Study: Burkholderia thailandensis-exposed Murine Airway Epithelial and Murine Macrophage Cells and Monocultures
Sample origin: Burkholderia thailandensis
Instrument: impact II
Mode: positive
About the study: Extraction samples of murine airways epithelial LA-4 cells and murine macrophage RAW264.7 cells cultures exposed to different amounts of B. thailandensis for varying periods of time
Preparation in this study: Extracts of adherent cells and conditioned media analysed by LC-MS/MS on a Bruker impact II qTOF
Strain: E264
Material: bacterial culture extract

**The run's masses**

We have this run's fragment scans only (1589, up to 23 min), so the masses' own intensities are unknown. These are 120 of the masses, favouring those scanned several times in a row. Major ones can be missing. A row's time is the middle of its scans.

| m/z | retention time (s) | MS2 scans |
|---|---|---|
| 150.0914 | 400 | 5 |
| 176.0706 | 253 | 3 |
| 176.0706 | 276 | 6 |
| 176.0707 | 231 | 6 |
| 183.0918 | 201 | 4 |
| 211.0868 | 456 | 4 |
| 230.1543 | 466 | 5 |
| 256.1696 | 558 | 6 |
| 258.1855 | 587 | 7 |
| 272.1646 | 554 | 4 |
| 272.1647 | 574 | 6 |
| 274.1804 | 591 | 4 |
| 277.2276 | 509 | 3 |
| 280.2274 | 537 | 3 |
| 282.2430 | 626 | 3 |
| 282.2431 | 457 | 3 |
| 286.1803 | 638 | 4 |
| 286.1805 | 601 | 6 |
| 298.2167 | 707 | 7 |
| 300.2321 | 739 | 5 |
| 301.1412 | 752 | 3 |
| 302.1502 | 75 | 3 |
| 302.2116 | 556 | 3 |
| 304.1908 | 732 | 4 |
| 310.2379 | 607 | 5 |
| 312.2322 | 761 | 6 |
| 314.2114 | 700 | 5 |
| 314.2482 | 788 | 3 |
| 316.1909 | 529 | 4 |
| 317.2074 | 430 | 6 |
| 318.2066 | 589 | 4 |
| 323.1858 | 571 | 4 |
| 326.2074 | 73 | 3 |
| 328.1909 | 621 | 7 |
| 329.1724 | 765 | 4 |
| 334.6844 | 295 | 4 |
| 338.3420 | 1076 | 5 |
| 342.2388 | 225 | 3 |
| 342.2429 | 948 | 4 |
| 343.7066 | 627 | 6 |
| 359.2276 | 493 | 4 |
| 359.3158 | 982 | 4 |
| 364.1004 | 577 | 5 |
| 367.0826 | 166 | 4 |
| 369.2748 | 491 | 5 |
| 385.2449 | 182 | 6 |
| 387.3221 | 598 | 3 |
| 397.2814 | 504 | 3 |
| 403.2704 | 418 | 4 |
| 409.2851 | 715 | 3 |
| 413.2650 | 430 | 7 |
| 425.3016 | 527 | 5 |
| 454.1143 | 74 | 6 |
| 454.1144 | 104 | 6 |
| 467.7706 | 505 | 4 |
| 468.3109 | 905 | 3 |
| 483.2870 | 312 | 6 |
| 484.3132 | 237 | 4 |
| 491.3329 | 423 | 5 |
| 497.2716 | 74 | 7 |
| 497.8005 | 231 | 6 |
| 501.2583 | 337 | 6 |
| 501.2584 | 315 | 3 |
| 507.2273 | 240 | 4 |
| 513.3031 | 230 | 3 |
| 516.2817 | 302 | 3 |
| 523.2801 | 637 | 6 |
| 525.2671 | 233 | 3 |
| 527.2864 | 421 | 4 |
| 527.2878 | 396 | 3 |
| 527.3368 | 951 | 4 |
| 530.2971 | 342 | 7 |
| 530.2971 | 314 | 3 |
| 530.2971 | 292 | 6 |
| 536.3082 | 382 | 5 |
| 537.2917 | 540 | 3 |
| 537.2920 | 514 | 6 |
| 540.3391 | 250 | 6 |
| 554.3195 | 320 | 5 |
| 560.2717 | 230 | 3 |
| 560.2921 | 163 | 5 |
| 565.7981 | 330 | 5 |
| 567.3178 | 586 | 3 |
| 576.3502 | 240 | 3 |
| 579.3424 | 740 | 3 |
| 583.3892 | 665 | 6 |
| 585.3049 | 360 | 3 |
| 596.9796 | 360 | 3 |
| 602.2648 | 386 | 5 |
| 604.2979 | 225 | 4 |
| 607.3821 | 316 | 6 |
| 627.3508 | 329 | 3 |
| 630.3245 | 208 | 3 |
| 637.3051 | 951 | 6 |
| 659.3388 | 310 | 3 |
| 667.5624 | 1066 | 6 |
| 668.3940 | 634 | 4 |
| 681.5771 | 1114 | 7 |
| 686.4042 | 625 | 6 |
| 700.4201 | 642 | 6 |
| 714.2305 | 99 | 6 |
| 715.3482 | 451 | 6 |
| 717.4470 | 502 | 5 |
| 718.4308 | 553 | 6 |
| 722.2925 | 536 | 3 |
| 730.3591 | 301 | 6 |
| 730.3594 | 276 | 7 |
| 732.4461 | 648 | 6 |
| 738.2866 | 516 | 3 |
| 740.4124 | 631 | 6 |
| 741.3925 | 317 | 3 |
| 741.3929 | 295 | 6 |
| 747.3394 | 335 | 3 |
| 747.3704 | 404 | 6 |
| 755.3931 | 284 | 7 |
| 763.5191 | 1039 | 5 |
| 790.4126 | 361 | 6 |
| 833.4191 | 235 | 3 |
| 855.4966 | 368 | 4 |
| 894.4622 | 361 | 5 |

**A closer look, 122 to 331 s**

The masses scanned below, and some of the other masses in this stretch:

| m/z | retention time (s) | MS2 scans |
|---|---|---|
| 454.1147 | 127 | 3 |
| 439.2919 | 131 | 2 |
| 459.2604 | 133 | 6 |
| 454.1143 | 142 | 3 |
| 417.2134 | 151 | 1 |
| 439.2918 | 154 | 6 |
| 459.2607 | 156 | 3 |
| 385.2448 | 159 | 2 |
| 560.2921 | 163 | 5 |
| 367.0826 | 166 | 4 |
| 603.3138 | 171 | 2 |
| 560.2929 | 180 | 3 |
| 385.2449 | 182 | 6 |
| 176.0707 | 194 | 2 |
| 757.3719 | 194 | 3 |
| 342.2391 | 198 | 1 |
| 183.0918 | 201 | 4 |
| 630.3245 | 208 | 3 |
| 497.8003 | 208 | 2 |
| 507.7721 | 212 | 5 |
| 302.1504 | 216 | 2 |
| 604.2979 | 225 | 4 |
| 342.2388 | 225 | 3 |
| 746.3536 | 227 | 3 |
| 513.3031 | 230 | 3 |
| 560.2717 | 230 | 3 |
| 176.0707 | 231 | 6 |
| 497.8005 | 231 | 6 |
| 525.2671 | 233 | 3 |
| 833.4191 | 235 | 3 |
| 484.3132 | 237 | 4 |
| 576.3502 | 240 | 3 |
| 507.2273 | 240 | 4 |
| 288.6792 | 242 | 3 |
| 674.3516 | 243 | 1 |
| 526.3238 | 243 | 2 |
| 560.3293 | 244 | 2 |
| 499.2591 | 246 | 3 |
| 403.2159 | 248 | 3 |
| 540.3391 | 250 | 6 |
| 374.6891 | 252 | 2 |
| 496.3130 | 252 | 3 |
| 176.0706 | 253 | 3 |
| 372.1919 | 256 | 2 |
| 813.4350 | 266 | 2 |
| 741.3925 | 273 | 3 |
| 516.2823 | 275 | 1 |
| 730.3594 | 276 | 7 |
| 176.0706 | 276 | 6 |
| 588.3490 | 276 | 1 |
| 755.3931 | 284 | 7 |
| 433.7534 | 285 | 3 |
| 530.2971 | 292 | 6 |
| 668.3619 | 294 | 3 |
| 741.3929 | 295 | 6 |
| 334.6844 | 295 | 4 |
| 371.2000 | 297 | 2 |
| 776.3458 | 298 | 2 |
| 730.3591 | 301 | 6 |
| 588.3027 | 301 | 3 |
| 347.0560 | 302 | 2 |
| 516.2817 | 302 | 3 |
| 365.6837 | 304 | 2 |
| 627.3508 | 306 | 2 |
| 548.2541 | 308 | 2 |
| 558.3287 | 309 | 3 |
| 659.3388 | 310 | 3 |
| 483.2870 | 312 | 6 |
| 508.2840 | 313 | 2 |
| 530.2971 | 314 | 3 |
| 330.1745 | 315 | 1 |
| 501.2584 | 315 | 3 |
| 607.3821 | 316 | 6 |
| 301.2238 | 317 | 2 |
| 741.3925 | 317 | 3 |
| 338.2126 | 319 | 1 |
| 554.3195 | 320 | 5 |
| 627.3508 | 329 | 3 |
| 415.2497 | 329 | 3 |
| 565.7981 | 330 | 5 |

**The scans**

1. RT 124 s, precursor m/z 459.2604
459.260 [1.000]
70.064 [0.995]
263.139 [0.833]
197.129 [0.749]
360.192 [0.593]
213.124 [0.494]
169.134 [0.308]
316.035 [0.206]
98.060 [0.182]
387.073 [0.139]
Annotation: Likely formula C24H34N4O5 ([M+H]+, ion C24H35N4O5+). (p = 0.98). Likely class: Polypeptides.
Chance of each structure for C24H34N4O5 [M+H]+: CC(C)C(N)C(=O)N1CCCC1C(=O)N1CCCC1C(=O)NC(Cc1ccccc1)C(=O)O (in silico) (0.19) | not listed (0.81)
Annotated peaks: 70.064 = C4H8N+ | 98.060 = C5H8NO+ | 169.134 = C9H17N2O+ | 197.129 = C10H17N2O2+ | 213.124 = C10H17N2O3+ | 263.139 = C14H19N2O3+ | 360.192 = C19H26N3O4+ | 459.260 = precursor

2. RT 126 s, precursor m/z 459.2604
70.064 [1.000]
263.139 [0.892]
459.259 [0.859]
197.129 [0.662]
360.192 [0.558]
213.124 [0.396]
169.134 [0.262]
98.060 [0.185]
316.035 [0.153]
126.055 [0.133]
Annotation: Likely formula C24H34N4O5 ([M+H]+, ion C24H35N4O5+). (p = 0.99).
Chance of each structure for C24H34N4O5 [M+H]+: CC(C)C(N)C(=O)N1CCCC1C(=O)N1CCCC1C(=O)NC(Cc1ccccc1)C(=O)O (in silico) (0.19) | not listed (0.81)
Annotated peaks: 70.064 = C4H8N+ | 98.060 = C5H8NO+ | 126.055 = C6H8NO2+ | 169.134 = C9H17N2O+ | 197.129 = C10H17N2O2+ | 213.124 = C10H17N2O3+ | 263.139 = C14H19N2O3+ | 360.192 = C19H26N3O4+ | 459.259 = precursor

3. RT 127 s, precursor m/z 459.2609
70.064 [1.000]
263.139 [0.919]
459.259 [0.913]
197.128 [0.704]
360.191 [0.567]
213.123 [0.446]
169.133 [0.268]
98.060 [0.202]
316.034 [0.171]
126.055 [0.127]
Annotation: Likely formula C24H34N4O5 ([M+H]+, ion C24H35N4O5+). (p = 0.98).
Chance of each structure for C24H34N4O5 [M+H]+: CC(C)C(N)C(=O)N1CCCC1C(=O)N1CCCC1C(=O)NC(Cc1ccccc1)C(=O)O (in silico) (0.19) | not listed (0.81)
Annotated peaks: 70.064 = C4H8N+ | 98.060 = C5H8NO+ | 126.055 = C6H8NO2+ | 169.133 = C9H17N2O+ | 197.128 = C10H17N2O2+ | 213.123 = C10H17N2O3+ | 263.139 = C14H19N2O3+ | 360.191 = C19H26N3O4+ | 459.259 = precursor

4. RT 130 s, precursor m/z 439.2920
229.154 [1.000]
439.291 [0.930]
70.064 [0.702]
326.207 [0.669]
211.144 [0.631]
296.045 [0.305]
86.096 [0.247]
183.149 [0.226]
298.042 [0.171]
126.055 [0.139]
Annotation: Likely formula C22H38N4O5 ([M+H]+, ion C22H39N4O5+). (p = 0.99). Likely class: Polypeptides.
Chance of each structure for C22H38N4O5 [M+H]+: CCC(C)C(N)C(=O)N1CCCC1C(=O)N1CCCC1C(=O)NC(C(=O)O)C(C)CC (in silico) (0.04) | CC(C)CC(N)C(=O)N1CCCC1C(=O)N1CCCC1C(=O)NC(CC(C)C)C(=O)O (0.04) | CCC(C)C(NC(=O)C1CCCN1C(=O)C1CCCN1C(=O)C(N)CC(C)C)C(=O)O (in silico) (0.03) | not listed (0.89)
Annotated peaks: 70.064 = C4H8N+ | 86.096 = C5H12N+ | 126.055 = C6H8NO2+ | 183.149 = C10H19N2O+ | 211.144 = C11H19N2O2+ | 229.154 = C11H21N2O3+ | 326.207 = C16H28N3O4+ | 439.291 = precursor

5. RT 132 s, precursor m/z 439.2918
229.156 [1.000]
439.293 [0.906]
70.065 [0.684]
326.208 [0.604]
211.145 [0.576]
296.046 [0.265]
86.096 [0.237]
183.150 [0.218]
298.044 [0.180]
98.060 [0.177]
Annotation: Likely formula C22H38N4O5 ([M+H]+, ion C22H39N4O5+). (p = 0.99).
Chance of each structure for C22H38N4O5 [M+H]+: CCC(C)C(N)C(=O)N1CCCC1C(=O)N1CCCC1C(=O)NC(C(=O)O)C(C)CC (in silico) (0.04) | CC(C)CC(N)C(=O)N1CCCC1C(=O)N1CCCC1C(=O)NC(CC(C)C)C(=O)O (0.04) | CCC(C)C(NC(=O)C1CCCN1C(=O)C1CCCN1C(=O)C(N)CC(C)C)C(=O)O (in silico) (0.03) | not listed (0.89)
Annotated peaks: 70.065 = C4H8N+ | 86.096 = C5H12N+ | 98.060 = C5H8NO+ | 183.150 = C10H19N2O+ | 211.145 = C11H19N2O2+ | 229.156 = C11H21N2O3+ | 439.293 = precursor

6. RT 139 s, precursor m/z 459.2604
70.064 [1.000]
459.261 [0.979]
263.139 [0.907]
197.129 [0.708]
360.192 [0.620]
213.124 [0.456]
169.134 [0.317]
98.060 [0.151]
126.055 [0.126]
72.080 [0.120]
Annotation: Likely formula C24H34N4O5 ([M+H]+, ion C24H35N4O5+). (p = 0.97).
Chance of each structure for C24H34N4O5 [M+H]+: CC(C)C(N)C(=O)N1CCCC1C(=O)N1CCCC1C(=O)NC(Cc1ccccc1)C(=O)O (in silico) (0.19) | not listed (0.81)
Annotated peaks: 70.064 = C4H8N+ | 72.080 = C4H10N+ | 98.060 = C5H8NO+ | 126.055 = C6H8NO2+ | 169.134 = C9H17N2O+ | 197.129 = C10H17N2O2+ | 213.124 = C10H17N2O3+ | 263.139 = C14H19N2O3+ | 360.192 = C19H26N3O4+ | 459.261 = precursor

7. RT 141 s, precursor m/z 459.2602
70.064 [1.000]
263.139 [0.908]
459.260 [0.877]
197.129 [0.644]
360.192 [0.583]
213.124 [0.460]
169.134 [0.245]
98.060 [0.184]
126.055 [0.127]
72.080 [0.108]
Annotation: Likely formula C24H34N4O5 ([M+H]+, ion C24H35N4O5+). (p = 0.97).
Chance of each structure for C24H34N4O5 [M+H]+: CC(C)C(N)C(=O)N1CCCC1C(=O)N1CCCC1C(=O)NC(Cc1ccccc1)C(=O)O (in silico) (0.22) | not listed (0.78)
Annotated peaks: 70.064 = C4H8N+ | 72.080 = C4H10N+ | 98.060 = C5H8NO+ | 126.055 = C6H8NO2+ | 169.134 = C9H17N2O+ | 197.129 = C10H17N2O2+ | 213.124 = C10H17N2O3+ | 263.139 = C14H19N2O3+ | 360.192 = C19H26N3O4+ | 459.260 = precursor

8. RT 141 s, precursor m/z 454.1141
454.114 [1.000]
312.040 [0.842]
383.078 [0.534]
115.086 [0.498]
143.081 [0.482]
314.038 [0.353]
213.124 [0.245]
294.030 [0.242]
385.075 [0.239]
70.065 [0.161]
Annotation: Likely formula C17H25Cl2N3O7 ([M+H]+, ion C17H26Cl2N3O7+). (p = 0.95).
Chance of each structure for C17H25Cl2N3O7 [M+H]+: CC(N)C(=O)NC(C)C(=O)NC1C2C(=C(O)OC1(C)C(Cl)Cl)C(=O)CC(O)C2O (in silico) (0.09) | CC(N)C(=O)CC(NC1C2C(C(=O)CC(O)C2O)C(=O)OC1(C)C(Cl)Cl)C(N)=O (0.08) | not listed (0.83)
Annotated peaks: 70.065 = C4H8N+ | 115.086 = C5H11N2O+ | 143.081 = C6H11N2O2+ | 213.124 = C10H17N2O3+ | 294.030 = C11H14Cl2NO4+ | 312.040 = C11H16Cl2NO5+ | 383.078 = C14H21Cl2N2O6+ | 454.114 = precursor

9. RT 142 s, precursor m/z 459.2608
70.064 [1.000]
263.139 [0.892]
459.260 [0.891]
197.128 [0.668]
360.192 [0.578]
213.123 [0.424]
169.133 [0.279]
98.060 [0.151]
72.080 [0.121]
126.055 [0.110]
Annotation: Likely formula C24H34N4O5 ([M+H]+, ion C24H35N4O5+). (p = 0.98).
Chance of each structure for C24H34N4O5 [M+H]+: CC(C)C(N)C(=O)N1CCCC1C(=O)N1CCCC1C(=O)NC(Cc1ccccc1)C(=O)O (in silico) (0.22) | not listed (0.78)
Annotated peaks: 70.064 = C4H8N+ | 72.080 = C4H10N+ | 98.060 = C5H8NO+ | 126.055 = C6H8NO2+ | 169.133 = C9H17N2O+ | 197.128 = C10H17N2O2+ | 213.123 = C10H17N2O3+ | 263.139 = C14H19N2O3+ | 360.192 = C19H26N3O4+ | 459.260 = precursor

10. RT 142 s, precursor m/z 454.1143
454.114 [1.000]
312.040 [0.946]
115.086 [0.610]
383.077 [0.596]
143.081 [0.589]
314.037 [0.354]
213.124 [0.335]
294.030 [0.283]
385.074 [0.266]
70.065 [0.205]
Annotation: Likely formula C17H25Cl2N3O7 ([M+H]+, ion C17H26Cl2N3O7+). (p = 0.93).
Chance of each structure for C17H25Cl2N3O7 [M+H]+: CC(N)C(=O)NC(C)C(=O)NC1C2C(=C(O)OC1(C)C(Cl)Cl)C(=O)CC(O)C2O (in silico) (0.09) | CC(N)C(=O)CC(NC1C2C(C(=O)CC(O)C2O)C(=O)OC1(C)C(Cl)Cl)C(N)=O (0.08) | not listed (0.83)
Annotated peaks: 70.065 = C4H8N+ | 115.086 = C5H11N2O+ | 143.081 = C6H11N2O2+ | 213.124 = C10H17N2O3+ | 294.030 = C11H14Cl2NO4+ | 312.040 = C11H16Cl2NO5+ | 383.077 = C14H21Cl2N2O6+ | 454.114 = precursor

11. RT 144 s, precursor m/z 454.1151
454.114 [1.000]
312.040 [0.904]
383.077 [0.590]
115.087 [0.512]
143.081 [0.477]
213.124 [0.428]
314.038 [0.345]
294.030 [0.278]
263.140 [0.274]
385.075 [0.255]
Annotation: Likely formula C17H25Cl2N3O7 ([M+H]+, ion C17H26Cl2N3O7+). (p = 0.93).
Chance of each structure for C17H25Cl2N3O7 [M+H]+: CC(N)C(=O)NC(C)C(=O)NC1C2C(=C(O)OC1(C)C(Cl)Cl)C(=O)CC(O)C2O (in silico) (0.09) | CC(N)C(=O)CC(NC1C2C(C(=O)CC(O)C2O)C(=O)OC1(C)C(Cl)Cl)C(N)=O (0.08) | not listed (0.83)
Annotated peaks: 115.087 = C5H11N2O+ | 143.081 = C6H11N2O2+ | 213.124 = C10H17N2O3+ | 263.140 = C14H19N2O3+ | 294.030 = C11H14Cl2NO4+ | 312.040 = C11H16Cl2NO5+ | 383.077 = C14H21Cl2N2O6+ | 454.114 = precursor

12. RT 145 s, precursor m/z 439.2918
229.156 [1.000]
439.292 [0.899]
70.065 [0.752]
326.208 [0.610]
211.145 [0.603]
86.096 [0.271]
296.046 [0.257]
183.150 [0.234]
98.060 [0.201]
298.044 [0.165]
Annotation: Likely formula C22H38N4O5 ([M+H]+, ion C22H39N4O5+). (p = 0.98).
Chance of each structure for C22H38N4O5 [M+H]+: CC(C)CC(N)C(=O)N1CCCC1C(=O)N1CCCC1C(=O)NC(CC(C)C)C(=O)O (0.04) | CCC(C)C(NC(=O)C1CCCN1C(=O)C1CCCN1C(=O)C(N)CC(C)C)C(=O)O (in silico) (0.04) | CCC(C)C(N)C(=O)N1CCCC1C(=O)N1CCCC1C(=O)NC(C(=O)O)C(C)CC (in silico) (0.03) | CCC(C)C(N)C(=O)N1CCCC1C(=O)N1CCCC1C(=O)NC(CC(C)C)C(=O)O (in silico) (0.03) | not listed (0.86)
Annotated peaks: 70.065 = C4H8N+ | 86.096 = C5H12N+ | 98.060 = C5H8NO+ | 183.150 = C10H19N2O+ | 211.145 = C11H19N2O2+ | 229.156 = C11H21N2O3+ | 439.292 = precursor

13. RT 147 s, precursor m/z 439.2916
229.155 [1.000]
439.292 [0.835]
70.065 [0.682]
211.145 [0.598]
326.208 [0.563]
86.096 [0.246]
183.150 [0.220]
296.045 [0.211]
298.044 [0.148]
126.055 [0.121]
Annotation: Likely formula C22H38N4O5 ([M+H]+, ion C22H39N4O5+). (p = 0.99).
Chance of each structure for C22H38N4O5 [M+H]+: CCC(C)C(N)C(=O)N1CCCC1C(=O)N1CCCC1C(=O)NC(C(=O)O)C(C)CC (in silico) (0.04) | CC(C)CC(N)C(=O)N1CCCC1C(=O)N1CCCC1C(=O)NC(CC(C)C)C(=O)O (0.04) | CCC(C)C(NC(=O)C1CCCN1C(=O)C1CCCN1C(=O)C(N)CC(C)C)C(=O)O (in silico) (0.03) | not listed (0.89)
Annotated peaks: 70.065 = C4H8N+ | 86.096 = C5H12N+ | 126.055 = C6H8NO2+ | 183.150 = C10H19N2O+ | 211.145 = C11H19N2O2+ | 229.155 = C11H21N2O3+ | 326.208 = C16H28N3O4+ | 439.292 = precursor

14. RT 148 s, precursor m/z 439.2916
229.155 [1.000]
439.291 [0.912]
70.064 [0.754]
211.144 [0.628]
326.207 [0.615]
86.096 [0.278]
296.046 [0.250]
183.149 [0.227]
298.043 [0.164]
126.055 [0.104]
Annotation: Likely formula C22H38N4O5 ([M+H]+, ion C22H39N4O5+). (p = 0.98).
Chance of each structure for C22H38N4O5 [M+H]+: CC(C)CC(N)C(=O)N1CCCC1C(=O)N1CCCC1C(=O)NC(CC(C)C)C(=O)O (0.04) | CCC(C)C(NC(=O)C1CCCN1C(=O)C1CCCN1C(=O)C(N)CC(C)C)C(=O)O (in silico) (0.04) | CCC(C)C(N)C(=O)N1CCCC1C(=O)N1CCCC1C(=O)NC(C(=O)O)C(C)CC (in silico) (0.03) | CCC(C)C(N)C(=O)N1CCCC1C(=O)N1CCCC1C(=O)NC(CC(C)C)C(=O)O (in silico) (0.03) | not listed (0.86)
Annotated peaks: 70.064 = C4H8N+ | 86.096 = C5H12N+ | 126.055 = C6H8NO2+ | 183.149 = C10H19N2O+ | 211.144 = C11H19N2O2+ | 229.155 = C11H21N2O3+ | 326.207 = C16H28N3O4+ | 439.291 = precursor

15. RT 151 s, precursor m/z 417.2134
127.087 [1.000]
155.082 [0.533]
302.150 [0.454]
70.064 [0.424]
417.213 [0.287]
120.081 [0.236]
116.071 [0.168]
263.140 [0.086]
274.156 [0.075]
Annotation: Likely formula C21H28N4O5 ([M+H]+, ion C21H29N4O5+). (p = 1.00).
Chance of each structure for C21H28N4O5 [M+H]+: NCC(=O)N1CCCC1C(=O)NC(Cc1ccccc1)C(=O)N1CCCC1C(=O)O (in silico) (0.21) | not listed (0.79)
Annotated peaks: 70.064 = C4H8N+ | 116.071 = C5H10NO2+ | 120.081 = C8H10N+ | 127.087 = C6H11N2O+ | 155.082 = C7H11N2O2+ | 263.140 = C14H19N2O3+ | 274.156 = C15H20N3O2+ | 302.150 = C16H20N3O3+ | 417.213 = precursor

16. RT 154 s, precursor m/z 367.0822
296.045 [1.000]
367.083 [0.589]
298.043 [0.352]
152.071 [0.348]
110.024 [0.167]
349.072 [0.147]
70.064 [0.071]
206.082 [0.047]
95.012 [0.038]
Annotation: Likely formula C14H20Cl2N2O5 ([M+H]+, ion C14H21Cl2N2O5+). (p = 0.94).
Chance of each structure for C14H20Cl2N2O5 [M+H]+: CC(N)C(=O)NC1C2CC(O)CC(O)=C2C(=O)OC1(C)C(Cl)Cl (0.47) | CC(N)C(=O)NC1C2C(=C(O)CCC2O)C(=O)OC1(C)C(Cl)Cl (0.18) | not listed (0.35)
Annotated peaks: 110.024 = C5H4NO2+ | 152.071 = C8H10NO2+ | 206.082 = C11H12NO3+ | 296.045 = C11H16Cl2NO4+ | 349.072 = C14H19Cl2N2O4+ | 367.083 = precursor

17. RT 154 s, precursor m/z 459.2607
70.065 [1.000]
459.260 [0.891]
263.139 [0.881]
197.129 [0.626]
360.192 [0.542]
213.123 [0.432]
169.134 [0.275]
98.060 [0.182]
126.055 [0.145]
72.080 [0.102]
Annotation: Likely formula C24H34N4O5 ([M+H]+, ion C24H35N4O5+). (p = 0.98).
Chance of each structure for C24H34N4O5 [M+H]+: CC(C)C(N)C(=O)N1CCCC1C(=O)N1CCCC1C(=O)NC(Cc1ccccc1)C(=O)O (in silico) (0.22) | not listed (0.78)
Annotated peaks: 70.065 = C4H8N+ | 72.080 = C4H10N+ | 98.060 = C5H8NO+ | 126.055 = C6H8NO2+ | 169.134 = C9H17N2O+ | 197.129 = C10H17N2O2+ | 213.123 = C10H17N2O3+ | 263.139 = C14H19N2O3+ | 360.192 = C19H26N3O4+ | 459.260 = precursor

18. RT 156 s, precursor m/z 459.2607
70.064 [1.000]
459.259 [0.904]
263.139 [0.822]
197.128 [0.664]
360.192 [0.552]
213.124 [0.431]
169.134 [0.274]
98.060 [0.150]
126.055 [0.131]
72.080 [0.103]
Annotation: Likely formula C24H34N4O5 ([M+H]+, ion C24H35N4O5+). (p = 0.98).
Chance of each structure for C24H34N4O5 [M+H]+: CC(C)C(N)C(=O)N1CCCC1C(=O)N1CCCC1C(=O)NC(Cc1ccccc1)C(=O)O (in silico) (0.22) | not listed (0.78)
Annotated peaks: 70.064 = C4H8N+ | 72.080 = C4H10N+ | 98.060 = C5H8NO+ | 126.055 = C6H8NO2+ | 169.134 = C9H17N2O+ | 197.128 = C10H17N2O2+ | 213.124 = C10H17N2O3+ | 263.139 = C14H19N2O3+ | 360.192 = C19H26N3O4+ | 459.259 = precursor

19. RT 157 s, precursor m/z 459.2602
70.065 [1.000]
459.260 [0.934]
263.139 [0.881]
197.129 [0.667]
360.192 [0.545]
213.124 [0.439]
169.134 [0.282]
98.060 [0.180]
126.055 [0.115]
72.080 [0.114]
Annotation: Likely formula C24H34N4O5 ([M+H]+, ion C24H35N4O5+). (p = 0.98).
Chance of each structure for C24H34N4O5 [M+H]+: CC(C)C(N)C(=O)N1CCCC1C(=O)N1CCCC1C(=O)NC(Cc1ccccc1)C(=O)O (in silico) (0.22) | not listed (0.78)
Annotated peaks: 70.065 = C4H8N+ | 72.080 = C4H10N+ | 98.060 = C5H8NO+ | 126.055 = C6H8NO2+ | 169.134 = C9H17N2O+ | 197.129 = C10H17N2O2+ | 213.124 = C10H17N2O3+ | 263.139 = C14H19N2O3+ | 360.192 = C19H26N3O4+ | 459.260 = precursor

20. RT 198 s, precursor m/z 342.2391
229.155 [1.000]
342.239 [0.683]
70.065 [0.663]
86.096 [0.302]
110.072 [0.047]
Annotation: [M+H]+ of C17H31N3O4; probably diprotin A, CCC(C)C(N)C(=O)N1CCCC1C(=O)NC(C(=O)O)C(C)CC or a near isomer. (p = 0.79).
Annotated peaks: 70.065 = C4H8N+ | 86.096 = C5H12N+ | 110.072 = C5H8N3+ | 229.155 = C11H21N2O3+ | 342.239 = precursor

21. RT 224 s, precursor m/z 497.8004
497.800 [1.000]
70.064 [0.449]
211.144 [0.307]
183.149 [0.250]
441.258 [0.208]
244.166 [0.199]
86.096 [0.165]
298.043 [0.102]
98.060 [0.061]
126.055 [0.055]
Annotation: Low-mass fragments fit 126.055 C6H8NO2+, 98.060 C5H8NO+, 86.096 C5H12N+.

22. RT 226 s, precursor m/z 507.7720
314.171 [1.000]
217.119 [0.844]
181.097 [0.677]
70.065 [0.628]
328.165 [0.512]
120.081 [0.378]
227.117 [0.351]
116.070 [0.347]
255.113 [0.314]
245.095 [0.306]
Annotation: Low-mass fragments fit 120.081 C8H10N+, 116.070 C5H10NO2+, 70.065 C4H8N+.

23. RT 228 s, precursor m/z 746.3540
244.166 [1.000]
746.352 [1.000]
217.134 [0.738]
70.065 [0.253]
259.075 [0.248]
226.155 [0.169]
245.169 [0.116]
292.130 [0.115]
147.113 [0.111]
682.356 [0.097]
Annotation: Likely formula C35H51N7O9S ([M+H]+, ion C35H52N7O9S+). (p = 0.88).
Chance of each structure for C35H51N7O9S [M+H]+: CS(=O)CCC(NC(=O)C1CCC(=O)N1)C(=O)N1CCCC1C(=O)NC(Cc1ccccc1)C(=O)N1CCCC1C(=O)NC(CCCCN)C(=O)O (in silico) (0.20) | not listed (0.80)
Annotated peaks: 70.065 = C4H8N+ | 147.113 = C6H15N2O2+ | 217.134 = C13H17N2O+ | 226.155 = C11H20N3O2+ | 244.166 = C11H22N3O3+ | 682.356 = C34H48N7O8+ | 746.352 = precursor

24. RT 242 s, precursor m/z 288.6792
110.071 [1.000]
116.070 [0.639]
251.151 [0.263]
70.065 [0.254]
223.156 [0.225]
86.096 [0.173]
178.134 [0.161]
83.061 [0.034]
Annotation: Low-mass fragments fit 86.096 C5H12N+, 70.065 C4H8N+.

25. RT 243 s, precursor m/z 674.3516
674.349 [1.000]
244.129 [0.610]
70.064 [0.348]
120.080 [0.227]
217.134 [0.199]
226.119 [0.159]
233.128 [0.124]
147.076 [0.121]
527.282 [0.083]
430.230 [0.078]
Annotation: Tentatively CC(C)C(NC(=O)C(CO)NC(=O)C(CCC(N)=O)NC(=O)C1CCCN1C(=O)C1CCCN1C(=O)C(N)Cc1ccccc1)C(=O)O or a related isomer (C32H47N7O9, [M+H]+). (p = 0.52).
Chance of each structure for C32H47N7O9 [M+H]+: CC(C)C(NC(=O)C(CO)NC(=O)C(CCC(N)=O)NC(=O)C1CCCN1C(=O)C1CCCN1C(=O)C(N)Cc1ccccc1)C(=O)O (0.27) | CC(N)C(=O)NC(C(=O)N1CCCC1C(=O)NC(Cc1ccc(O)cc1)C(=O)N1CCCC1C(=O)NC(CCC(N)=O)C(=O)O)C(C)C (0.05) | CC(C)C(NC(=O)C1CCCN1C(=O)C(N)Cc1ccccc1)C(=O)NC(CO)C(=O)N1CCCC1C(=O)NC(CCC(N)=O)C(=O)O (in silico) (0.04) | not listed (0.64)
Annotated peaks: 70.064 = C4H8N+ | 120.080 = C8H10N+ | 147.076 = C5H11N2O3+ | 217.134 = C13H17N2O+ | 226.119 = C10H16N3O3+ | 233.128 = C13H17N2O2+ | 244.129 = C10H18N3O4+ | 430.230 = C18H32N5O7+ | 527.282 = C23H39N6O8+ | 674.349 = precursor

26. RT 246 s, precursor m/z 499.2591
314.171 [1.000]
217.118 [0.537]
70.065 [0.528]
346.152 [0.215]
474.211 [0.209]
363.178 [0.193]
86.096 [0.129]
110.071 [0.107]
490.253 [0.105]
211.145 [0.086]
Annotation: Low-mass fragments fit 110.071 C5H8N3+, 86.096 C5H12N+, 70.065 C4H8N+.

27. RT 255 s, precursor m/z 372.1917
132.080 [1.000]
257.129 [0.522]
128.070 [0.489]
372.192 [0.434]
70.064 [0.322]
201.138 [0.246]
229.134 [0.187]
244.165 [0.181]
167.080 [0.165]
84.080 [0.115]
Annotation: Likely formula C20H25N3O4 ([M+H]+, ion C20H26N3O4+). (p = 0.72).
Annotated peaks: 70.064 = C4H8N+ | 84.080 = C5H10N+ | 128.070 = C6H10NO2+ | 132.080 = C9H10N+ | 229.134 = C14H17N2O+ | 257.129 = C15H17N2O2+ | 372.192 = precursor

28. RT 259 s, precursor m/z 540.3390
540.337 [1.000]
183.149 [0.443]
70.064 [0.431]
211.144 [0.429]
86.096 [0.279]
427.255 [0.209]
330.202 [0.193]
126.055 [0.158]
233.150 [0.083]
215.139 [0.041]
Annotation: Tentatively CCC(C)C(N)C(=O)N1CCCC1C(=O)N1CCCC1C(=O)NC(CC(C)C)C(=O)NC(C(=O)O)C(C)O or a related isomer (C26H45N5O7, [M+H]+). (p = 0.52). Likely class: Polypeptides.
Chance of each structure for C26H45N5O7 [M+H]+: CCC(C)C(N)C(=O)N1CCCC1C(=O)N1CCCC1C(=O)NC(CC(C)C)C(=O)NC(C(=O)O)C(C)O (0.28) | CCC(C)C(N)C(=O)N1CCCC1C(=O)N1CCCC1C(=O)NC(C(=O)NC(C(=O)O)C(C)O)C(C)CC (in silico) (0.03) | CC(C)CC(N)C(=O)N1CCCC1C(=O)N1CCCC1C(=O)NC(CC(C)C)C(=O)NC(C(=O)O)C(C)O (in silico) (0.03) | not listed (0.66)
Annotated peaks: 70.064 = C4H8N+ | 86.096 = C5H12N+ | 126.055 = C6H8NO2+ | 183.149 = C10H19N2O+ | 211.144 = C11H19N2O2+ | 215.139 = C10H19N2O3+ | 233.150 = C10H21N2O4+ | 330.202 = C15H28N3O5+ | 427.255 = C20H35N4O6+ | 540.337 = precursor

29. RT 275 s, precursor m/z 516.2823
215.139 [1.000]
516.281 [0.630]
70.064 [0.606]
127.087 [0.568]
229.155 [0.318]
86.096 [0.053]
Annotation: Composition C26H38N5O6+; not identified further. (p = 0.92). Likely class: Polypeptides. A better scan would help confirm this.
Annotated peaks: 70.064 = C4H8N+ | 86.096 = C5H12N+ | 127.087 = C6H11N2O+ | 215.139 = C10H19N2O3+ | 229.155 = C11H21N2O3+ | 516.281 = precursor

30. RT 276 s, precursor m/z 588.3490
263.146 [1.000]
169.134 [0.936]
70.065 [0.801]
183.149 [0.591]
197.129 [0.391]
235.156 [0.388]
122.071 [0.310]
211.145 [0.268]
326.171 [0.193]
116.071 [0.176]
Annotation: Tentative composition C29H46N7O6+. (p = 0.72).
Annotated peaks: 70.065 = C4H8N+ | 116.071 = C5H10NO2+ | 122.071 = C6H8N3+ | 169.134 = C9H17N2O+ | 183.149 = C10H19N2O+ | 197.129 = C10H17N2O2+ | 211.145 = C11H19N2O2+ | 235.156 = C12H19N4O+ | 263.146 = C8H19N6O4+ | 326.171 = C15H24N3O5+

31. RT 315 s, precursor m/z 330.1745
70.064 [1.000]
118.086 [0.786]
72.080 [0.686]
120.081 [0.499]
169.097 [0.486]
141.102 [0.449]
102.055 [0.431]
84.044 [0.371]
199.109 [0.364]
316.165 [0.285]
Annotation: Low-mass fragments fit 141.102 C7H13N2O+, 120.081 C8H10N+, 118.086 C5H12NO2+, 102.055 C4H8NO2+, 84.044 C4H6NO+, 72.080 C4H10N+.

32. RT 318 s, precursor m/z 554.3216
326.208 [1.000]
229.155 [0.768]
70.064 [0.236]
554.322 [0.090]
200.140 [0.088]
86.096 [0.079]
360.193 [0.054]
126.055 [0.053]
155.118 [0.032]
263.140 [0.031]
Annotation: Likely formula C26H43N5O8 ([M+H]+, ion C26H44N5O8+). (p = 0.88).
Chance of each structure for C26H43N5O8 [M+H]+: CCC(C)C(NC(=O)C1CCCN1C(=O)C1CCCN1C(=O)C(NC(=O)C(N)CC(=O)O)C(C)CC)C(=O)O (in silico) (0.08) | CCC(C)C(NC(=O)C(N)CC(=O)O)C(=O)N1CCCC1C(=O)N1CCCC1C(=O)NC(CC(C)C)C(=O)O (in silico) (0.03) | not listed (0.89)
Annotated peaks: 70.064 = C4H8N+ | 86.096 = C5H12N+ | 126.055 = C6H8NO2+ | 200.140 = C9H18N3O2+ | 229.155 = C11H21N2O3+ | 326.208 = C16H28N3O4+ | 554.322 = precursor

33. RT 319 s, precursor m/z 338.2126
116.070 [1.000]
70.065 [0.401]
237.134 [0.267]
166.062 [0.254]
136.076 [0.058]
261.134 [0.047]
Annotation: Low-mass fragments fit 136.076 C8H10NO+, 116.070 C5H10NO2+.

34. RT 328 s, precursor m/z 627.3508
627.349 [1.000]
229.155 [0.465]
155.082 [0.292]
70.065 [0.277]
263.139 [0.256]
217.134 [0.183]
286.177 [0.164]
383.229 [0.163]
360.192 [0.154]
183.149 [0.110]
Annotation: [M+H]+ of C32H46N6O7; probably Isoleucine, L-prolyl-phenylalanyl-prolylglycyl-prolyl-, CCC(C)C(NC(=O)C1CCCN1C(=O)CNC(=O)C1CCCN1C(=O)C(Cc1ccccc1)NC(=O)C1CCCN1)C(=O)O or a near isomer. (p = 0.72). Likely class: Polypeptides.
Annotated peaks: 70.065 = C4H8N+ | 155.082 = C7H11N2O2+ | 183.149 = C10H19N2O+ | 217.134 = C13H17N2O+ | 229.155 = C11H21N2O3+ | 263.139 = C14H19N2O3+ | 286.177 = C13H24N3O4+ | 360.192 = C19H26N3O4+ | 383.229 = C18H31N4O5+ | 627.349 = precursor

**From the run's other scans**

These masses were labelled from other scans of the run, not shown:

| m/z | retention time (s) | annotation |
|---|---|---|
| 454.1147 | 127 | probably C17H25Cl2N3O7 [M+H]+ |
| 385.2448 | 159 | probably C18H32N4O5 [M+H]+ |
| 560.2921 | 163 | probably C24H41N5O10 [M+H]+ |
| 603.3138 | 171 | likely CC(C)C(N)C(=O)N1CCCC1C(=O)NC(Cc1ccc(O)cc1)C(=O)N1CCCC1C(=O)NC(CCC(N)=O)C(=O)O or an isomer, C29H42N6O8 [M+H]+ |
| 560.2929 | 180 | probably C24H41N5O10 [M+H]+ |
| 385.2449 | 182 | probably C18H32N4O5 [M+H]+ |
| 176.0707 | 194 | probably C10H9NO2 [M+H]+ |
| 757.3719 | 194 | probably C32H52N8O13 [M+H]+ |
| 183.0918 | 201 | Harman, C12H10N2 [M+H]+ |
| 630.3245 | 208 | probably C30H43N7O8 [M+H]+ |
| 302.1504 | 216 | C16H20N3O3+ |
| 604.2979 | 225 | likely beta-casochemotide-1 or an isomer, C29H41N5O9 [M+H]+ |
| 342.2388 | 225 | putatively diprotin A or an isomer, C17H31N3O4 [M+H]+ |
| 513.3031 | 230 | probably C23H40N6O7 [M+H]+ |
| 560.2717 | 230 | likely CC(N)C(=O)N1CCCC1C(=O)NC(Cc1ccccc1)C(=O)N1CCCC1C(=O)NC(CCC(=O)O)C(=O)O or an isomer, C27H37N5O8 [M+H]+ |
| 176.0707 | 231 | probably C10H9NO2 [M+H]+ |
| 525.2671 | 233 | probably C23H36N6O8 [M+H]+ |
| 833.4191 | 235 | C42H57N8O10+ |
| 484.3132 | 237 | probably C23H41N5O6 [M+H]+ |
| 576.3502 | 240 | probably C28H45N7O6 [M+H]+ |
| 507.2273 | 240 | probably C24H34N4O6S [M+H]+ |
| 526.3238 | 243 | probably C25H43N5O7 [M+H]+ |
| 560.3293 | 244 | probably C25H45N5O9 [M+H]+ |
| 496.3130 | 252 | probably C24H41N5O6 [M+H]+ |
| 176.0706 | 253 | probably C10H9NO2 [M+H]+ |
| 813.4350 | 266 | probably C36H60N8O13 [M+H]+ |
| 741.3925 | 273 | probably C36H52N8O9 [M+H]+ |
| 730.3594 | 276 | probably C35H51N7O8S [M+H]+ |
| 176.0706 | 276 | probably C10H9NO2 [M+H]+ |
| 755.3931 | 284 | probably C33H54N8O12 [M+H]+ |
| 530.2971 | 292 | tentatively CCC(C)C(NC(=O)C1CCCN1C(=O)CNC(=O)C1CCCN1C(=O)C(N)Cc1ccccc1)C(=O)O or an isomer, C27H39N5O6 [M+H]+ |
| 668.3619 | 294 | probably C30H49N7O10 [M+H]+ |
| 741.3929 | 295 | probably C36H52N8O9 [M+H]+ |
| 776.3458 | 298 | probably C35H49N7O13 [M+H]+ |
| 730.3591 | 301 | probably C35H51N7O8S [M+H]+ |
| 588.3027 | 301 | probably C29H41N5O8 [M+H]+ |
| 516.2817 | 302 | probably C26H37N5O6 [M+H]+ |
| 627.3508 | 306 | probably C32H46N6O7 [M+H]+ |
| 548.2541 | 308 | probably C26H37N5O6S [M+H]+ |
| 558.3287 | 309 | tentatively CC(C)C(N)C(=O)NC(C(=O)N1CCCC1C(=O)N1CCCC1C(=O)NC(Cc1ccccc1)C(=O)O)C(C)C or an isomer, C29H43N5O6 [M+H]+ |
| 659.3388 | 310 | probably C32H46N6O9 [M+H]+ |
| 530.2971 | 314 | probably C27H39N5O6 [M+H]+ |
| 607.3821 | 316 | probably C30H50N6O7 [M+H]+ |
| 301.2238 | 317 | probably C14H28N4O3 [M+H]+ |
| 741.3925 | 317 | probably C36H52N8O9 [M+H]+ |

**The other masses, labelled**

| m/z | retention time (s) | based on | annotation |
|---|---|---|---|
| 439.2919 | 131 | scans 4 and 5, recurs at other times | probably C22H38N4O5 [M+H]+ (perhaps background, or a peak's tail) |
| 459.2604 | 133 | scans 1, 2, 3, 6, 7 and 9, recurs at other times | probably C24H34N4O5 [M+H]+ (perhaps background, or a peak's tail) |
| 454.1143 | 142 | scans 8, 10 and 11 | probably C17H25Cl2N3O7 [M+H]+ |
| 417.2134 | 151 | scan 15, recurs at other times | probably C21H28N4O5 [M+H]+ (perhaps background, or a peak's tail) |
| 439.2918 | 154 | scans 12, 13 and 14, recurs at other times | probably C22H38N4O5 [M+H]+ (perhaps background, or a peak's tail) |
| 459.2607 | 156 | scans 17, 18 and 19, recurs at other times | probably C24H34N4O5 [M+H]+ (perhaps background, or a peak's tail) |
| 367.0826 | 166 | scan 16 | probably C14H20Cl2N2O5 [M+H]+ |
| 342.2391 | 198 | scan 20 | likely diprotin A or an isomer, C17H31N3O4 [M+H]+ |
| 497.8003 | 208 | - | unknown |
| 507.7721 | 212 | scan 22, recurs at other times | unknown (perhaps background, or a peak's tail) |
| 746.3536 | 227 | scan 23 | probably C35H51N7O9S [M+H]+ |
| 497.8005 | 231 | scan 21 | unknown |
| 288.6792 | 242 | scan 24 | unknown |
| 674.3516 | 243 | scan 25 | tentatively CC(C)C(NC(=O)C(CO)NC(=O)C(CCC(N)=O)NC(=O)C1CCCN1C(=O)C1CCCN1C(=O)C(N)Cc1ccccc1)C(=O)O or an isomer, C32H47N7O9 [M+H]+ |
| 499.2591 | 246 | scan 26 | unknown |
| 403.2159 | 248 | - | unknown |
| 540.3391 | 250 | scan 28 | tentatively CCC(C)C(N)C(=O)N1CCCC1C(=O)N1CCCC1C(=O)NC(CC(C)C)C(=O)NC(C(=O)O)C(C)O or an isomer, C26H45N5O7 [M+H]+ |
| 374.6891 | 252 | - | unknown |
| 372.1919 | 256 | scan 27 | probably C20H25N3O4 [M+H]+ |
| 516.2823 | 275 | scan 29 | probably C26H38N5O6+ |
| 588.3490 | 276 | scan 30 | tentatively C29H46N7O6+ |
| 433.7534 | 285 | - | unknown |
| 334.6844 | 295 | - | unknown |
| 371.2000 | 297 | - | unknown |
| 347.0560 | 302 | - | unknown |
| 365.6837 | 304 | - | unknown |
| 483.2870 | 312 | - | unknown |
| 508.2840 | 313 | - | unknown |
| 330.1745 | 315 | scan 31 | unknown |
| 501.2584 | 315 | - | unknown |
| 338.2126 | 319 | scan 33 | unknown |
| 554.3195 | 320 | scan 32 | probably C26H43N5O8 [M+H]+ |
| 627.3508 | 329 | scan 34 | likely Isoleucine, L-prolyl-phenylalanyl-prolylglycyl-prolyl- or an isomer, C32H46N6O7 [M+H]+ |
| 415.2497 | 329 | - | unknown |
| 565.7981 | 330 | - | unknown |